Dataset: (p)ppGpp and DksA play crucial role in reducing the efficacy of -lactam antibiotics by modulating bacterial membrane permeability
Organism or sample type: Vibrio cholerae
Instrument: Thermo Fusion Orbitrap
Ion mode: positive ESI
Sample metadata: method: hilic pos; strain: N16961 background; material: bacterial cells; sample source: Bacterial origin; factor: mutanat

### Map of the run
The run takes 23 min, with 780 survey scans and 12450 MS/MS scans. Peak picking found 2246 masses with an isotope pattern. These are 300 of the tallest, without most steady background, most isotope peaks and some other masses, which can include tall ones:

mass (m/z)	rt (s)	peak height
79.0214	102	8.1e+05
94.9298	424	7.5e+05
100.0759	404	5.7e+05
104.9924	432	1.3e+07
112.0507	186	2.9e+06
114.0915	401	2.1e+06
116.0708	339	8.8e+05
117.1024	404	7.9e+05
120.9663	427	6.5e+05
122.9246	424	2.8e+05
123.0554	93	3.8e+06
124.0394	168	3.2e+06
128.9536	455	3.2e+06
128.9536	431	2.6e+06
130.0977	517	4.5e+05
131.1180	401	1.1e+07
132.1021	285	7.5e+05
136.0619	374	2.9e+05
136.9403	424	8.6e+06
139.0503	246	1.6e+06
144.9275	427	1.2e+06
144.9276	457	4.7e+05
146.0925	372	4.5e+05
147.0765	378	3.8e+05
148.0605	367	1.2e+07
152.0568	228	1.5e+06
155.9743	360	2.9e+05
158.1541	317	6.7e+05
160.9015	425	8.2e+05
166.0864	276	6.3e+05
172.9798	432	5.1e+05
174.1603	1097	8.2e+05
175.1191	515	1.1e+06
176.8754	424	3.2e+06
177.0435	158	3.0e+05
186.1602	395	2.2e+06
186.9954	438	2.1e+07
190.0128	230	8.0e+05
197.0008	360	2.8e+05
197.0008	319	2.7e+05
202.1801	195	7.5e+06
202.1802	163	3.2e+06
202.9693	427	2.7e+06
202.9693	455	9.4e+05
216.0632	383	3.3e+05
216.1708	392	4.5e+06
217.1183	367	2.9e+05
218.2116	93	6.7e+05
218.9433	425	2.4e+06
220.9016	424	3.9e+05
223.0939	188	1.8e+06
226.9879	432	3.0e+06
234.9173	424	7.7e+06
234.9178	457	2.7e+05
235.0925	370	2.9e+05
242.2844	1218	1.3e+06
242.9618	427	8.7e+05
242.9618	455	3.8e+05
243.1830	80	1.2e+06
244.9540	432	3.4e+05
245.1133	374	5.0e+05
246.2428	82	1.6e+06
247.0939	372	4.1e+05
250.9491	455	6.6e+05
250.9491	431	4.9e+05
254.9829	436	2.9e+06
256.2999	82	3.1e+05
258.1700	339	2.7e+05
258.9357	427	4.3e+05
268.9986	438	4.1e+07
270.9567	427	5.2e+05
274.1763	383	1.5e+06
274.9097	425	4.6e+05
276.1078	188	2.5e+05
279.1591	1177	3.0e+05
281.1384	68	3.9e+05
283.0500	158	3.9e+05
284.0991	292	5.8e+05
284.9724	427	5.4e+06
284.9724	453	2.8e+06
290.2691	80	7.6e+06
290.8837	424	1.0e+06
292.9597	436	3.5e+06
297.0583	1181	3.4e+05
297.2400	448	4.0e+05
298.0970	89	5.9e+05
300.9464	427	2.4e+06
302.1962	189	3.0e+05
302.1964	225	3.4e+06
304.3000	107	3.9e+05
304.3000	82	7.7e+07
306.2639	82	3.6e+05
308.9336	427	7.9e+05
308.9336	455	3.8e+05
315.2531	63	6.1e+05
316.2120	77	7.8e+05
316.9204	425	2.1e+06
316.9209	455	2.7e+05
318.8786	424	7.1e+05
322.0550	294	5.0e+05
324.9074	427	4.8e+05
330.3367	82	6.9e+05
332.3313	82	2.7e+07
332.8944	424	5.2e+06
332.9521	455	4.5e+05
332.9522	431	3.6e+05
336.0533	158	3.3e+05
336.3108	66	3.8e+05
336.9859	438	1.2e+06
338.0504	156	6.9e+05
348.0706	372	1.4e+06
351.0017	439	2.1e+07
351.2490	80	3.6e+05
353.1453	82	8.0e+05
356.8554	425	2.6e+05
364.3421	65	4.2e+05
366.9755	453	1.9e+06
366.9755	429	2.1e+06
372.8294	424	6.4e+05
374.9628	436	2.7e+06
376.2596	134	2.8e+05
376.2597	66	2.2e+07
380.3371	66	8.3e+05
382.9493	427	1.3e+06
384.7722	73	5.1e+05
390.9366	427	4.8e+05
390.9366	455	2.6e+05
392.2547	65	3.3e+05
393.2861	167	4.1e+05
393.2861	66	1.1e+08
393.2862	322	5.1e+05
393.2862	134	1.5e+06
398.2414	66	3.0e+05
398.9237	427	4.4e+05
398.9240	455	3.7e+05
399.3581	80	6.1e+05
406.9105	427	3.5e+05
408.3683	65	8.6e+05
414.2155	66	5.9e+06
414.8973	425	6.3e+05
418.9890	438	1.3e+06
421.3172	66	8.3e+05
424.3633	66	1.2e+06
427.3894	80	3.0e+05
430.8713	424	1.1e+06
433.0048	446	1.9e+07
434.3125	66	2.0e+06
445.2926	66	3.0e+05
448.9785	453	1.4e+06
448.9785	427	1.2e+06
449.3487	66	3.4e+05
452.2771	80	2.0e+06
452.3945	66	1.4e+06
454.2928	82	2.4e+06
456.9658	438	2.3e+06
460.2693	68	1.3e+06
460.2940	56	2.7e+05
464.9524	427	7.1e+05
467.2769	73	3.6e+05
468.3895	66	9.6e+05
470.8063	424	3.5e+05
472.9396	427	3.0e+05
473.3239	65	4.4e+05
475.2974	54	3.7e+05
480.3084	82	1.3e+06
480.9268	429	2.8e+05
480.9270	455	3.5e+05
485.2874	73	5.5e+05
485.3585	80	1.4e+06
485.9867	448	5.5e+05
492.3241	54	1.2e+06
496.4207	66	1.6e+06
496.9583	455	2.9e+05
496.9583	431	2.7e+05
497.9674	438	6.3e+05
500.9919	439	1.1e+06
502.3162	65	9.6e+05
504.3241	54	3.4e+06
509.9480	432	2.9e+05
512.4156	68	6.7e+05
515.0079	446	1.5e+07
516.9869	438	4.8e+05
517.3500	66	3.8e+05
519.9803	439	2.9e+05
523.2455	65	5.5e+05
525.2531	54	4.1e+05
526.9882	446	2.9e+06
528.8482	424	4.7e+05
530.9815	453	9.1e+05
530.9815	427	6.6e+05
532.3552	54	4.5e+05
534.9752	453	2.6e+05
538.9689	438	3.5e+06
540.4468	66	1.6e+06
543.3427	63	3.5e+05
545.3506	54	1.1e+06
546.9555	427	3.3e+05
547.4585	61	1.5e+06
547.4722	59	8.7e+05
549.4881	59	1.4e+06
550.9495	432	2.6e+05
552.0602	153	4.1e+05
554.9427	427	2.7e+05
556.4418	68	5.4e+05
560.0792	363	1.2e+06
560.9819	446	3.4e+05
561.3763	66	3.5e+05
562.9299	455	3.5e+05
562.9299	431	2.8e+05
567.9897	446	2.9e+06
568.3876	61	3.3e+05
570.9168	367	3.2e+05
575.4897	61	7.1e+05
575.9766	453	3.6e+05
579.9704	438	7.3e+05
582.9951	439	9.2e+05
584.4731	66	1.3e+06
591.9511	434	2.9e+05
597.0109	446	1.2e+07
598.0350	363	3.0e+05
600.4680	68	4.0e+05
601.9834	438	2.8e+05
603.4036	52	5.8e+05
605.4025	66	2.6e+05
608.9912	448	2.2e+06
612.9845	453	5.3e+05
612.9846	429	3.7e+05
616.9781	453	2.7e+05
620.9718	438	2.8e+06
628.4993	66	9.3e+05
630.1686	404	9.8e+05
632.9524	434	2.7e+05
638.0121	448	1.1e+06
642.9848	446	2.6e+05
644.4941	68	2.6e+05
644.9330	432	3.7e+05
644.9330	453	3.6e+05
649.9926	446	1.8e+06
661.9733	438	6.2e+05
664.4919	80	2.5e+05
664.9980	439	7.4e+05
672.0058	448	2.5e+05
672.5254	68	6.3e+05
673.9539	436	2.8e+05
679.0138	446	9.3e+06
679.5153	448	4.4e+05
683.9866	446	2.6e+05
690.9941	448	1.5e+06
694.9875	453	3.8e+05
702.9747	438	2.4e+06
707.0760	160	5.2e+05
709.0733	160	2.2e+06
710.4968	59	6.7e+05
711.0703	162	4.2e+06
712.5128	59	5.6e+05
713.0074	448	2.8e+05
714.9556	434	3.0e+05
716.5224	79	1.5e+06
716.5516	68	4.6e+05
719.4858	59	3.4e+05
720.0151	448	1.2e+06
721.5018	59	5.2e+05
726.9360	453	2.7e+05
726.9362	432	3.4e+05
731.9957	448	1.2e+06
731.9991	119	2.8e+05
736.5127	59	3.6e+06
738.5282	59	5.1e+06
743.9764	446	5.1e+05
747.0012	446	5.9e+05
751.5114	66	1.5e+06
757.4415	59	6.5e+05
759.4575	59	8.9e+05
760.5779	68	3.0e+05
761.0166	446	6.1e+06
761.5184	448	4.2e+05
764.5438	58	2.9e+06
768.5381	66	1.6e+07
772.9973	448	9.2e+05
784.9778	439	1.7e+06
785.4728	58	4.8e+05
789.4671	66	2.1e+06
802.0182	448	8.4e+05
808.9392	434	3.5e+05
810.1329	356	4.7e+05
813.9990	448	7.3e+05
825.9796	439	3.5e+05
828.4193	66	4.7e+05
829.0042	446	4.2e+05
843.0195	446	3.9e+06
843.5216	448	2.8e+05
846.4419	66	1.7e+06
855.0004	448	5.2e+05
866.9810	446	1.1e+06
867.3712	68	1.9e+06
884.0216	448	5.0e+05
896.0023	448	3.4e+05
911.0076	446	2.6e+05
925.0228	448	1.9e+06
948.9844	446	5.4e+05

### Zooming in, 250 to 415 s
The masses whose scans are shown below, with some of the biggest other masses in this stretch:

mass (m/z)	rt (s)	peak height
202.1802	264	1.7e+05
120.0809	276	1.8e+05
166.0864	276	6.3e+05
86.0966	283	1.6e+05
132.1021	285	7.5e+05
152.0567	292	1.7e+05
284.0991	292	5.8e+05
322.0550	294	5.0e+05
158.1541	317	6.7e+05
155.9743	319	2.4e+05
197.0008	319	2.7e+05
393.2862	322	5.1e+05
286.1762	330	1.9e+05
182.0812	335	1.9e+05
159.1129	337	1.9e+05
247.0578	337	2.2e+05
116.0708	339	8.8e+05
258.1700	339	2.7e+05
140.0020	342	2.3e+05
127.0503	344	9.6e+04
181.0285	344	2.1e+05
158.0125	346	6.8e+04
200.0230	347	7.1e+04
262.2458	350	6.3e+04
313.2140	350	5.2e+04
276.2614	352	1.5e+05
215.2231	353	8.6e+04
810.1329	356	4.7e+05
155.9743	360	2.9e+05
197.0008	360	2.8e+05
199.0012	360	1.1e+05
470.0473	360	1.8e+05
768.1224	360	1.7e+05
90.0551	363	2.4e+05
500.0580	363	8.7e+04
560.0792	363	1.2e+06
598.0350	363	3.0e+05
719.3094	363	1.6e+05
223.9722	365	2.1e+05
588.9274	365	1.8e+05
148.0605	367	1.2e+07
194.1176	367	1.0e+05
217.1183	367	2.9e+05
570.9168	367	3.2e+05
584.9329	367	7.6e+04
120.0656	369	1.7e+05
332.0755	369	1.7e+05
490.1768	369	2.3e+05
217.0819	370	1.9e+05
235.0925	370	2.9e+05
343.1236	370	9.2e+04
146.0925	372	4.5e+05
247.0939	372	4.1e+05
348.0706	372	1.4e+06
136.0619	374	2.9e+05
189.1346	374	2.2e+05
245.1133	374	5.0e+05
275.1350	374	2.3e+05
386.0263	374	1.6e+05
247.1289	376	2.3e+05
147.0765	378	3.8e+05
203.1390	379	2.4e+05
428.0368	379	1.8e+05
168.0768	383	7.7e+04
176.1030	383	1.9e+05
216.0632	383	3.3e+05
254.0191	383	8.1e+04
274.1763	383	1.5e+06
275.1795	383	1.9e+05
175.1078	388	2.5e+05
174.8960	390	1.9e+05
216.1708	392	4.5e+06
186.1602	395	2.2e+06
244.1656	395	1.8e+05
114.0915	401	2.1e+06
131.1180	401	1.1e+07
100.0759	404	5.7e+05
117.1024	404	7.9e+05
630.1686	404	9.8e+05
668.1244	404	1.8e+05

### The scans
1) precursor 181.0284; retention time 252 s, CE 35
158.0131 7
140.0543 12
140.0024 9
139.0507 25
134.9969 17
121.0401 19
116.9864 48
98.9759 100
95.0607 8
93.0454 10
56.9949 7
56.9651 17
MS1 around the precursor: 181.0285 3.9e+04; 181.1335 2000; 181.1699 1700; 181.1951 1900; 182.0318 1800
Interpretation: Probably not a sample metabolite as such: calcium adduct ion, CaC6H9N2O2+.

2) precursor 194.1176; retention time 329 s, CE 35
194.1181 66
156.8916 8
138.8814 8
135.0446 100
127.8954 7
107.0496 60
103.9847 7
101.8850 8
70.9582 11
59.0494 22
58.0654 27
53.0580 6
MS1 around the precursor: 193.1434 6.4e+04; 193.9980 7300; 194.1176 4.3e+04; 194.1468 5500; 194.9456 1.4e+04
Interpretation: Ion formula C11H16NO2+; adduct and structure open.
Chance of each structure for C11H16NO2 [M]+: (4-carboxyphenyl)methyl-trimethylazanium, C[N+](C)(C)Cc1ccc(C(=O)O)cc1 33% | something else 67%
Peak formulas, by exact mass: 58.0654 = C3H8N+ (C8H8O2 lost) | 59.0494 = C3H7O+ (C8H9NO lost) | 107.0496 = C7H7O+ (C4H9NO lost) | 135.0446 = C8H7O2+ (C3H9N lost) | 194.1181 = precursor

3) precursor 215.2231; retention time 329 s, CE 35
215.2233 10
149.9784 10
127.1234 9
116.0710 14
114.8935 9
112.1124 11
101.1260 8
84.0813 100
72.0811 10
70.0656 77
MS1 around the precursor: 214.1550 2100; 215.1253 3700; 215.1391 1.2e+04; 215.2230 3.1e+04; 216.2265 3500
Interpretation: C11H27N4+; most likely C11H26N4 as [M+H]+. No structure assigned. Class: Organonitrogen compounds.
Chance of each structure for C11H26N4 [M+H]+: 1,4,8,12-tetrazacyclopentadecane, C1CNCCCNCCNCCCNC1 17% | 1,4,7,11-tetrazacyclopentadecane, C1CCNCCNCCNCCCNC1 13% | C=NCCCNCCCCNCCCN 13% | CN1CCCNCCNCCCNCC1 3% | something else 54%
Peak formulas, by exact mass: 70.0656 = C4H8N+ (C7H19N3 lost) | 72.0811 = C4H10N+ (C7H17N3 lost) | 84.0813 = C5H10N+ (C6H17N3 lost) | 112.1124 = C7H14N+ (C4H13N3 lost) | 127.1234 = C7H15N2+ (C4H12N2 lost) | 215.2233 = precursor

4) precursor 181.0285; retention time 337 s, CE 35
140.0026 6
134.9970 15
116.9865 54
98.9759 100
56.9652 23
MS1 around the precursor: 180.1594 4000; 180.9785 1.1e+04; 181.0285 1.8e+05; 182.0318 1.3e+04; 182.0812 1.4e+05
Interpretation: Reads as inorganic or metal-containing ion.

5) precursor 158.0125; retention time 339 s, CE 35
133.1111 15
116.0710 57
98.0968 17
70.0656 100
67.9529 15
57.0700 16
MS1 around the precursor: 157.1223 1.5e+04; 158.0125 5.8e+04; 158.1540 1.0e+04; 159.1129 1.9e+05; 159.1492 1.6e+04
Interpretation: Unknown.

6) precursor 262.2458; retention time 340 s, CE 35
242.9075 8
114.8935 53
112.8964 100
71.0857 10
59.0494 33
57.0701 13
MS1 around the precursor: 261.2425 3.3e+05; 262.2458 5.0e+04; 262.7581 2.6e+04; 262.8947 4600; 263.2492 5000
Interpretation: Ion formula C15H33O3+; adduct and structure open. The selected precursor is its M+1 isotope peak.

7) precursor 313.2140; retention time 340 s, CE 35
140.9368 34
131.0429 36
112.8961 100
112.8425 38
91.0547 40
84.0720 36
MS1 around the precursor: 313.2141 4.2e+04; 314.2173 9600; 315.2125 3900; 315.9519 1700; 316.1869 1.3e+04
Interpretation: Ion formula C16H34KO3+; adduct and structure open. This ion alone may not settle the call. Some main peaks are unassigned, so the spectrum may be mixed.

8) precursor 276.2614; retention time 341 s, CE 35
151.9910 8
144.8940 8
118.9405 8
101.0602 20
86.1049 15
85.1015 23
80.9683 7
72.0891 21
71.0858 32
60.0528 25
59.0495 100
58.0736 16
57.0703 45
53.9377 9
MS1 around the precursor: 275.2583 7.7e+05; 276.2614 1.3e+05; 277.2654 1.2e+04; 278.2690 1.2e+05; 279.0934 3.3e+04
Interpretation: C16H35O3+; most likely C16H34O3 as [M+H]+. No structure assigned. The selected precursor is its M+1 isotope peak.

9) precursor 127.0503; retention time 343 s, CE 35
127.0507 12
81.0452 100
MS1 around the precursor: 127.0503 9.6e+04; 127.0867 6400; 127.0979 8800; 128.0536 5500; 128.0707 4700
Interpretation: [M+H]+ of C5H6N2O2; best candidate, uncertain: 4-imidazoleacetic acid, O=C(O)Cc1cnc[nH]1.
Chance of each structure for C5H6N2O2 [M+H]+: 4-imidazoleacetic acid, O=C(O)Cc1cnc[nH]1 56% | 4,5-dihydropyrimidine-4-carboxylic acid, O=C(O)C1CC=NC=N1 12% | something else 32%
Peak formulas, by exact mass: 81.0452 = C4H5N2+ (CH2O2 lost) | 127.0507 = precursor

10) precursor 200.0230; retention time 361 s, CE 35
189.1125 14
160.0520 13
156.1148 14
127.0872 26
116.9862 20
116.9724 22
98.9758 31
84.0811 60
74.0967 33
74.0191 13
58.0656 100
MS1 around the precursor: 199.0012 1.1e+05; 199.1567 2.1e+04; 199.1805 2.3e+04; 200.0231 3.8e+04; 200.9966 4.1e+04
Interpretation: Reads as inorganic or metal-containing ion. This scan alone may not settle the call.

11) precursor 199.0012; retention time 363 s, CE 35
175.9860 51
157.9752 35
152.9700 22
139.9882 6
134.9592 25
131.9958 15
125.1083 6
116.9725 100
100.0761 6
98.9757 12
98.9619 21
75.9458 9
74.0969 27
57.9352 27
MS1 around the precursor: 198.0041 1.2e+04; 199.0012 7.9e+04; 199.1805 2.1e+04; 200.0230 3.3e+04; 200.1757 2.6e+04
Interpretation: Reads as inorganic or metal-containing ion.

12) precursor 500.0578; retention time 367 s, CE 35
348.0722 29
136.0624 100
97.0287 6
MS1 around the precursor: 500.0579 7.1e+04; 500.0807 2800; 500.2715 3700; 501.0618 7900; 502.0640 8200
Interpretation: C13H20N5O12P2+; most likely C13H19N5O12P2 as [M+H]+. No structure assigned.
Chance of each structure for C13H19N5O12P2 [M+H]+: Nc1ncnc2c1ncn2C1OC(COP(=O)(O)OP(=O)(O)OCCC(=O)O)C(O)C1O (in silico) 10% | CC(OP(=O)(O)OP(=O)(O)OCC1OC(n2cnc3c(N)ncnc32)C(O)C1O)C(=O)O 9% | something else 81%
Peak formulas, by exact mass: 97.0287 = C5H5O2+ | 136.0624 = C5H6N5+ | 348.0722 = C10H15N5O7P+ (C3H5O5P lost)

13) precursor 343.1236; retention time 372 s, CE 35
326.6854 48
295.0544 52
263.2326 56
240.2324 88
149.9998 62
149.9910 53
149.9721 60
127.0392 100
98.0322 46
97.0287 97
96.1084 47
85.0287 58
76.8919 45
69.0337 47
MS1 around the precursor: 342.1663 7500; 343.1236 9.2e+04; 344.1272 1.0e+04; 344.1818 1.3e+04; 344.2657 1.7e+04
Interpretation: Tentatively Palatinose, OCC1OC(OCC2OC(O)(CO)C(O)C2O)C(O)C(O)C1O or a related isomer (C12H22O11, [M+H]+). Some main peaks are unassigned, so the spectrum may be mixed.

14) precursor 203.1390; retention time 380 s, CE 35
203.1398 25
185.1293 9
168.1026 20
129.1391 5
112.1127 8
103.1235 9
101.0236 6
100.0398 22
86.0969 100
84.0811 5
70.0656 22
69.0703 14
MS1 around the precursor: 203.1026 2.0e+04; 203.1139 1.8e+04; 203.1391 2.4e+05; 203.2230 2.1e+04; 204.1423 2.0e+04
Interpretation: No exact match. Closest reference: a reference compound, NCCCCNC(=O)CCC(=O)O ([M+H]+ 189.1234), shifted by +14.0157 (+CH2). (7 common, 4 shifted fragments) That gives C9H18N2O3 ([M+H]+). Treat the relationship as a lead only.
Peak formulas, by exact mass: 69.0703 = C5H9+ (C4H10N2O3 lost) | 86.0969 = C5H12N+ (C4H7NO3 lost) | 100.0398 = C4H6NO2+ (C5H13NO lost) | 101.0236 = C4H5O3+ (C5H14N2 lost) | 168.1026 = C9H14NO2+ (H2O + NH3 lost) | 203.1398 = precursor

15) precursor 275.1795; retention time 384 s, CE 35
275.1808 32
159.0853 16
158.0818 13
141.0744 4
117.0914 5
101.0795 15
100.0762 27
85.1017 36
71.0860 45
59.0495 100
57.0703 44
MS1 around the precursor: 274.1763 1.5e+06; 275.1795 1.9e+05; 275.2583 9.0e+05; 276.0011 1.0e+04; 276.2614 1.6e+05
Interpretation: C12H24N3O4+; most likely C12H23N3O4 as [M+H]+. No structure assigned. The selected precursor is its M+1 isotope peak. The spectrum may be mixed.

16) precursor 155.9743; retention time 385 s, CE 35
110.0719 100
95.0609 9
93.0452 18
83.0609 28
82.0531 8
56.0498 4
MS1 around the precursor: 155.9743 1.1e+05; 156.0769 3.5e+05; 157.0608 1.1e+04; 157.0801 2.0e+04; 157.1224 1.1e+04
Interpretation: No confident match or formula. The spectrum may be mixed.

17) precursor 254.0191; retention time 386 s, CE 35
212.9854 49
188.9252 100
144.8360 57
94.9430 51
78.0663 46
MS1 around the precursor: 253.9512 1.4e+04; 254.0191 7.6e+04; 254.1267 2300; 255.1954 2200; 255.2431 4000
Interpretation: Best ion formula, uncertain: C5H14KNO6P+. This ion alone may not settle the call. Some main peaks are unassigned, so the spectrum may be mixed.

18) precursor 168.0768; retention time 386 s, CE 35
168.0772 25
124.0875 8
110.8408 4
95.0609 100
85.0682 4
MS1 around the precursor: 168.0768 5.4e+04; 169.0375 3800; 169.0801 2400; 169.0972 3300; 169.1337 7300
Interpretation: Likely Spinacine, O=C(O)C1Cc2[nH]cnc2CN1 (C7H9N3O2, [M+H]+).
Chance of each structure for C7H9N3O2 [M+H]+: Spinacine, O=C(O)C1Cc2[nH]cnc2CN1 87% | something else 13%
Peak formulas, by exact mass: 95.0609 = C5H7N2+ (C2H3NO2 lost) | 124.0875 = C6H10N3+ (CO2 lost) | 168.0772 = precursor

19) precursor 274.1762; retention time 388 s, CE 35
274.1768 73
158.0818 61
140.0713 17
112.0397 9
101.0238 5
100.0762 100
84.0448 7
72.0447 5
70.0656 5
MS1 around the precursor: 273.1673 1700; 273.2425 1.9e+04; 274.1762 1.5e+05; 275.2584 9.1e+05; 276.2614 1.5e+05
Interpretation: C12H24N3O4+; most likely C12H23N3O4 as [M+H]+. No structure assigned.
Chance of each structure for C12H23N3O4 [M+H]+: CC(=O)NCCCNCCCNC(=O)CCC(=O)O (in silico) 20% | something else 80%
Peak formulas, by exact mass: 70.0656 = C4H8N+ | 72.0447 = C3H6NO+ | 84.0448 = C4H6NO+ (C8H18N2O3 lost) | 100.0762 = C5H10NO+ (C7H14N2O3 lost) | 101.0238 = C4H5O3+ (C8H19N3O lost) | 112.0397 = C5H6NO2+ (C7H18N2O2 lost) | 140.0713 = C7H10NO2+ (C5H14N2O2 lost) | 158.0818 = C7H12NO3+ (C5H12N2O lost) | 274.1768 = precursor

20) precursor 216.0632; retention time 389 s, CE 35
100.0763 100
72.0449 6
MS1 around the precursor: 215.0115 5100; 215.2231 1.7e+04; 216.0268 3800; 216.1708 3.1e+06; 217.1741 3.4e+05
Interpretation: C5H15NO6P+; most likely C5H14NO6P as [M+H]+. No structure assigned. The spectrum may be mixed.
Chance of each structure for C5H14NO6P [M+H]+: CC(NCCOP(=O)(O)O)C(O)O 39% | glycerol-3-phosphoethanolamine, NCCOP(=O)(O)OCC(O)CO 19% | glycerylphosphorylethanolamine, O=P(O)(O)N(CCO)CC(O)CO 3% | something else 39%
Peak formulas, by exact mass: 72.0449 = C3H6NO+ | 100.0763 = C5H10NO+

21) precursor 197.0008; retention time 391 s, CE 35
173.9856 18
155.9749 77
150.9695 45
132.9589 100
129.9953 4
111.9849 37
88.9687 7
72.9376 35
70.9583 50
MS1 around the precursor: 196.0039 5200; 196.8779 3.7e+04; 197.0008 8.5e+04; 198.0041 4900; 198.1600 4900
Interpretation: Reads as inorganic or metal-containing ion.

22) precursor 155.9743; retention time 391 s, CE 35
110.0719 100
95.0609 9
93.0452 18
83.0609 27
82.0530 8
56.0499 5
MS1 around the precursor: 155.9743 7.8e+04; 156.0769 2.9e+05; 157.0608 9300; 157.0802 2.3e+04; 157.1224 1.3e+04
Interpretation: Not annotated. The spectrum may be mixed.

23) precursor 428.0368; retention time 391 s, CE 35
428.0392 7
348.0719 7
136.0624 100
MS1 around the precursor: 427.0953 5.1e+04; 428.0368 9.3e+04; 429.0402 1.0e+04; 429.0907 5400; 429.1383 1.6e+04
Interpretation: [M+H]+ of C10H15N5O10P2; best candidate, uncertain: Adenosine 5'-diphosphate, Nc1ncnc2c1ncn2C1OC(COP(=O)(O)OP(=O)(O)O)C(O)C1O. Class: Purine nucleotides.
Chance of each structure for C10H15N5O10P2 [M+H]+: Adenosine 5'-diphosphate, Nc1ncnc2c1ncn2C1OC(COP(=O)(O)OP(=O)(O)O)C(O)C1O 69% | Adenosine 3',5'-diphosphate, Nc1ncnc2c1ncn2C1OC(COP(=O)(O)O)C(OP(=O)(O)O)C1O 5% | something else 26%
Peak formulas, by exact mass: 136.0624 = C5H6N5+ | 348.0719 = C10H15N5O7P+ (HPO3 lost) | 428.0392 = precursor

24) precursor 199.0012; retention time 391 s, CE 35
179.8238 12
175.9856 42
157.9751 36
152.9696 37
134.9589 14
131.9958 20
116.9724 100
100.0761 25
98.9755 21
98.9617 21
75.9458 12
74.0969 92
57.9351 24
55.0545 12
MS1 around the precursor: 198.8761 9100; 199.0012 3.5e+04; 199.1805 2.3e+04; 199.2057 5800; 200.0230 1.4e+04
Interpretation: Reads as inorganic or metal-containing ion. The spectrum may be mixed.

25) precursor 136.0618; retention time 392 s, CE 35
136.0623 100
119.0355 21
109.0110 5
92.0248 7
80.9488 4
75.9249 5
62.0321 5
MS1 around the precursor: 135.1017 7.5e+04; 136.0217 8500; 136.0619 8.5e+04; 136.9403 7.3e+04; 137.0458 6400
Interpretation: Elutes with scan 23, which has this ion among its fragments, so it may be a piece broken off in the ion source. Without that clue: Ion formula C5H6N5+; adduct and structure open. This scan alone may not settle the call.
Peak formulas, by exact mass: 92.0248 = C4H2N3+ (CH4N2 lost) | 119.0355 = C5H3N4+ (NH3 lost) | 136.0623 = precursor

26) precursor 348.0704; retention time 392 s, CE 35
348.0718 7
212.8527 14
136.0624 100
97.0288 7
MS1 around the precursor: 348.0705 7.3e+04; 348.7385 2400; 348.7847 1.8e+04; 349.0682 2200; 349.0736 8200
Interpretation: Likely adenosine 5'-monophosphate, Nc1ncnc2c1ncn2C1OC(COP(=O)(O)O)C(O)C1O (C10H14N5O7P, [M+H]+).
Chance of each structure for C10H14N5O7P [M+H]+: adenosine 5'-monophosphate, Nc1ncnc2c1ncn2C1OC(COP(=O)(O)O)C(O)C1O 81% | something else 19%
Peak formulas, by exact mass: 97.0288 = C5H5O2+ | 136.0624 = C5H6N5+ protonated adenine | 348.0718 = precursor

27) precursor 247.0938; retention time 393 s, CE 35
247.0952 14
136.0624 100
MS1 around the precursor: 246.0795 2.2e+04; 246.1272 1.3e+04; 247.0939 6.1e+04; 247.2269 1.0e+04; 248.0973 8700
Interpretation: Best ion formula, uncertain: C10H11N6O2+.
Peak formulas, by exact mass: 136.0624 = C5H6N5+ (C5H5NO2 lost) | 247.0952 = precursor

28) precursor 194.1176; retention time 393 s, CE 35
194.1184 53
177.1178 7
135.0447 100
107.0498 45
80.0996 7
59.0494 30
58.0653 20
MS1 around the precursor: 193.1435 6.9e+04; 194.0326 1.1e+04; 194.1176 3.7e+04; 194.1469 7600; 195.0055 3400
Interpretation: C11H16NO2+; most likely C11H16NO2 as [M]+. No structure assigned.
Chance of each structure for C11H16NO2 [M]+: (4-carboxyphenyl)methyl-trimethylazanium, C[N+](C)(C)Cc1ccc(C(=O)O)cc1 55% | (3-carboxyphenyl)methyl-trimethylazanium, C[N+](C)(C)Cc1cccc(C(=O)O)c1 6% | something else 39%
Peak formulas, by exact mass: 58.0653 = C3H8N+ (C8H8O2 lost) | 59.0494 = C3H7O+ (C8H9NO lost) | 107.0498 = C7H7O+ (C4H9NO lost) | 135.0447 = C8H7O2+ (C3H9N lost) | 194.1184 = precursor

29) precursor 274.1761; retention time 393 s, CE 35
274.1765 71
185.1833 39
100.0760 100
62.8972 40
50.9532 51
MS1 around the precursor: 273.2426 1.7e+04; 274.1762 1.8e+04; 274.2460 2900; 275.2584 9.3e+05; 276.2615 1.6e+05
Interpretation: Ion formula C12H24N3O4+; adduct and structure open. This scan alone may not settle the call.

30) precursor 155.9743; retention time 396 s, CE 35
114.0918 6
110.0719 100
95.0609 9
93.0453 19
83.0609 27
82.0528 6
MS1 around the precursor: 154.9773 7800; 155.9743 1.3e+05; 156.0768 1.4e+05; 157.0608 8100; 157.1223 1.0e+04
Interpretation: Unassigned. The spectrum may be mixed.

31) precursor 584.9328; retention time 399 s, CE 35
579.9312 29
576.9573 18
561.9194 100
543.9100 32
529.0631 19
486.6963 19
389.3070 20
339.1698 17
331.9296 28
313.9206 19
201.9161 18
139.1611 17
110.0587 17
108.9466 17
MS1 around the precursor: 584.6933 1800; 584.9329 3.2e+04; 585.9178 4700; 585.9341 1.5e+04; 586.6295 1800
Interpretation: Reads as inorganic or metal-containing ion.

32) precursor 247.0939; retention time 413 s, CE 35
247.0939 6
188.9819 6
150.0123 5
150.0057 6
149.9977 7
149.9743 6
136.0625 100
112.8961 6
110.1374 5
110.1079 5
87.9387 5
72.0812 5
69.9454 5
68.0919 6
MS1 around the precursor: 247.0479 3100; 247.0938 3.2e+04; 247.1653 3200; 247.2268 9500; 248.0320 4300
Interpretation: No annotation.

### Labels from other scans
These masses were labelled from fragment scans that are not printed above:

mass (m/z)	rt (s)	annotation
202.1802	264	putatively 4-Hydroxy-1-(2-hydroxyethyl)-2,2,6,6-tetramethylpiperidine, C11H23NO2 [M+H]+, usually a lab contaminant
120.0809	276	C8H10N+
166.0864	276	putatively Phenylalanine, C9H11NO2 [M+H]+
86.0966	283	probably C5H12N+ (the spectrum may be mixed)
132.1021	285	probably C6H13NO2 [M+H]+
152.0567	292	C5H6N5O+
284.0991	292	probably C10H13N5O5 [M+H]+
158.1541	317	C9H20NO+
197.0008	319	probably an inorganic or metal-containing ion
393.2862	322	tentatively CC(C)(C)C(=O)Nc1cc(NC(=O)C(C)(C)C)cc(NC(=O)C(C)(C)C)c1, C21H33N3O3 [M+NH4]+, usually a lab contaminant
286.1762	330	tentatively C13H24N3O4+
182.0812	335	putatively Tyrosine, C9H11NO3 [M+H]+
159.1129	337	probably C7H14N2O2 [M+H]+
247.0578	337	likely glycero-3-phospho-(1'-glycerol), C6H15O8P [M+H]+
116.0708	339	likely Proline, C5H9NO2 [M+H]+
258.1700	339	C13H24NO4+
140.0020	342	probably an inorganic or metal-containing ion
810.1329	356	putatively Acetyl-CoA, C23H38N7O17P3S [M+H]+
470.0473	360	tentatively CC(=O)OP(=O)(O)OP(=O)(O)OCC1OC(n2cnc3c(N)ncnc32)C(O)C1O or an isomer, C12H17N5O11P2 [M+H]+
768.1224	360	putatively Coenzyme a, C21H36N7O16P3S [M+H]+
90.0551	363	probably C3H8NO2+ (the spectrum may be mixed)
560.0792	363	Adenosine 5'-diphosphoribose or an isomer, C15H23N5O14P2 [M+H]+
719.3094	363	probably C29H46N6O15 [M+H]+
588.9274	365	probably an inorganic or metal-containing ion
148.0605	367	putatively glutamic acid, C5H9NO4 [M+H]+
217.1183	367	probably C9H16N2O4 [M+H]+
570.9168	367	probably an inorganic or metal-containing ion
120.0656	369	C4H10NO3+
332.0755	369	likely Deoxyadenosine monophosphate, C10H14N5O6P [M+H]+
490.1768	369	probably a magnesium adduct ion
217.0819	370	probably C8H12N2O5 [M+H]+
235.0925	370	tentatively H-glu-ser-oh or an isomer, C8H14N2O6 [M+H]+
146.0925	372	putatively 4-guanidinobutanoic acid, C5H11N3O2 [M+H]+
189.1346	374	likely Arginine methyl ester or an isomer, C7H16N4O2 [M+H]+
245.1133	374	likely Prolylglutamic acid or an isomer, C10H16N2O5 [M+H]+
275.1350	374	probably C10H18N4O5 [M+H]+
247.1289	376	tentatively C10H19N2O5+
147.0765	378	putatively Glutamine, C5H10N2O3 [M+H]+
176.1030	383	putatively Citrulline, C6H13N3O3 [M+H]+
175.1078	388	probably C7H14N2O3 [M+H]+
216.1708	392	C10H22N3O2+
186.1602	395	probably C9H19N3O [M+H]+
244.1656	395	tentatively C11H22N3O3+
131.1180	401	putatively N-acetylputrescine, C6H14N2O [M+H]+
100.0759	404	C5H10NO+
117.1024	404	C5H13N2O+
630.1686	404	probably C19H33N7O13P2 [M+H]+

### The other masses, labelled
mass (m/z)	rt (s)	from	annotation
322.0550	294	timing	probably [M+K]+ of the molecule that gives 284.0991 (C10H13N5O5)
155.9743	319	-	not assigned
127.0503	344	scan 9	tentatively 4-imidazoleacetic acid, C5H6N2O2 [M+H]+
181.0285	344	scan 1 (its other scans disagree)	probably a calcium adduct ion
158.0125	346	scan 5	not assigned
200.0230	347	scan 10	probably an inorganic or metal-containing ion
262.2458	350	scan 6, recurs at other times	perhaps an isotope peak of C15H33O3+ (perhaps background, or a peak's tail)
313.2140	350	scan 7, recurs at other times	probably C16H34KO3+ (the spectrum may be mixed) (perhaps background, or a peak's tail)
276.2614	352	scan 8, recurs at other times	perhaps an isotope peak of C16H35O3+ (perhaps background, or a peak's tail)
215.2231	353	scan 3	probably C11H26N4 [M+H]+
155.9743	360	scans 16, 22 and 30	not assigned
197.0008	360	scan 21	probably an inorganic or metal-containing ion
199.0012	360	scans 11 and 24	probably an inorganic or metal-containing ion
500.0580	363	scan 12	probably C13H19N5O12P2 [M+H]+
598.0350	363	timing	probably [M+K]+ of the molecule that gives 560.0792 (Adenosine 5'-diphosphoribose or an isomer)
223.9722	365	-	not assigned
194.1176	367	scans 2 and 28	probably C11H16NO2 [M]+
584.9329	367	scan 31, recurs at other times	probably an inorganic or metal-containing ion (perhaps background, or a peak's tail)
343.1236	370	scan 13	tentatively Palatinose or an isomer, C12H22O11 [M+H]+ (the spectrum may be mixed)
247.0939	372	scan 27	tentatively C10H11N6O2+
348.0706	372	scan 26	likely adenosine 5'-monophosphate, C10H14N5O7P [M+H]+
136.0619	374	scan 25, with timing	C5H6N5+, probably an in-source fragment of the molecule that gives 348.0706 (likely adenosine 5'-monophosphate)
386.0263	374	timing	probably [M+K]+ of the molecule that gives 348.0706 (likely adenosine 5'-monophosphate)
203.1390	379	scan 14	probably C9H18N2O3 [M+H]+
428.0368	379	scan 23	tentatively Adenosine 5'-diphosphate, C10H15N5O10P2 [M+H]+
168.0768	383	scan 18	likely Spinacine, C7H9N3O2 [M+H]+
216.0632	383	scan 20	probably C5H14NO6P [M+H]+ (the spectrum may be mixed)
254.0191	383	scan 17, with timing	probably [M+K]+ of the molecule that gives 216.0632 (C5H14NO6P)
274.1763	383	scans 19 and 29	probably C12H23N3O4 [M+H]+
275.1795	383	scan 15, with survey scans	probably an isotope peak of 274.1763
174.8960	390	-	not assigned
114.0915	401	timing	probably [M+H-NH3]+ of the molecule that gives 131.1180 (putatively N-acetylputrescine)
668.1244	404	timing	probably [M+K]+ of the molecule that gives 630.1686 (C19H33N7O13P2)

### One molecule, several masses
- At 292 s, 2 masses probably come from one molecule, C10H13N5O5: 284.0991 [M+H]+ and 322.0550 [M+K]+.
- At 363 s, 2 masses probably come from one molecule, Adenosine 5'-diphosphoribose or an isomer (C15H23N5O14P2): 560.0792 [M+H]+ and 598.0350 [M+K]+.
- At 372 s, 3 masses probably come from one molecule, likely adenosine 5'-monophosphate (C10H14N5O7P): 348.0706 [M+H]+, 386.0263 [M+K]+ and 136.0619 fragment.
- At 383 s, 2 masses probably come from one molecule, C5H14NO6P: 216.0632 [M+H]+ and 254.0191 [M+K]+.
- At 401 s, 2 masses probably come from one molecule, putatively N-acetylputrescine (C6H14N2O): 131.1180 [M+H]+ and 114.0915 [M+H-NH3]+.
- At 404 s, 2 masses probably come from one molecule, C19H33N7O13P2: 630.1686 [M+H]+ and 668.1244 [M+K]+.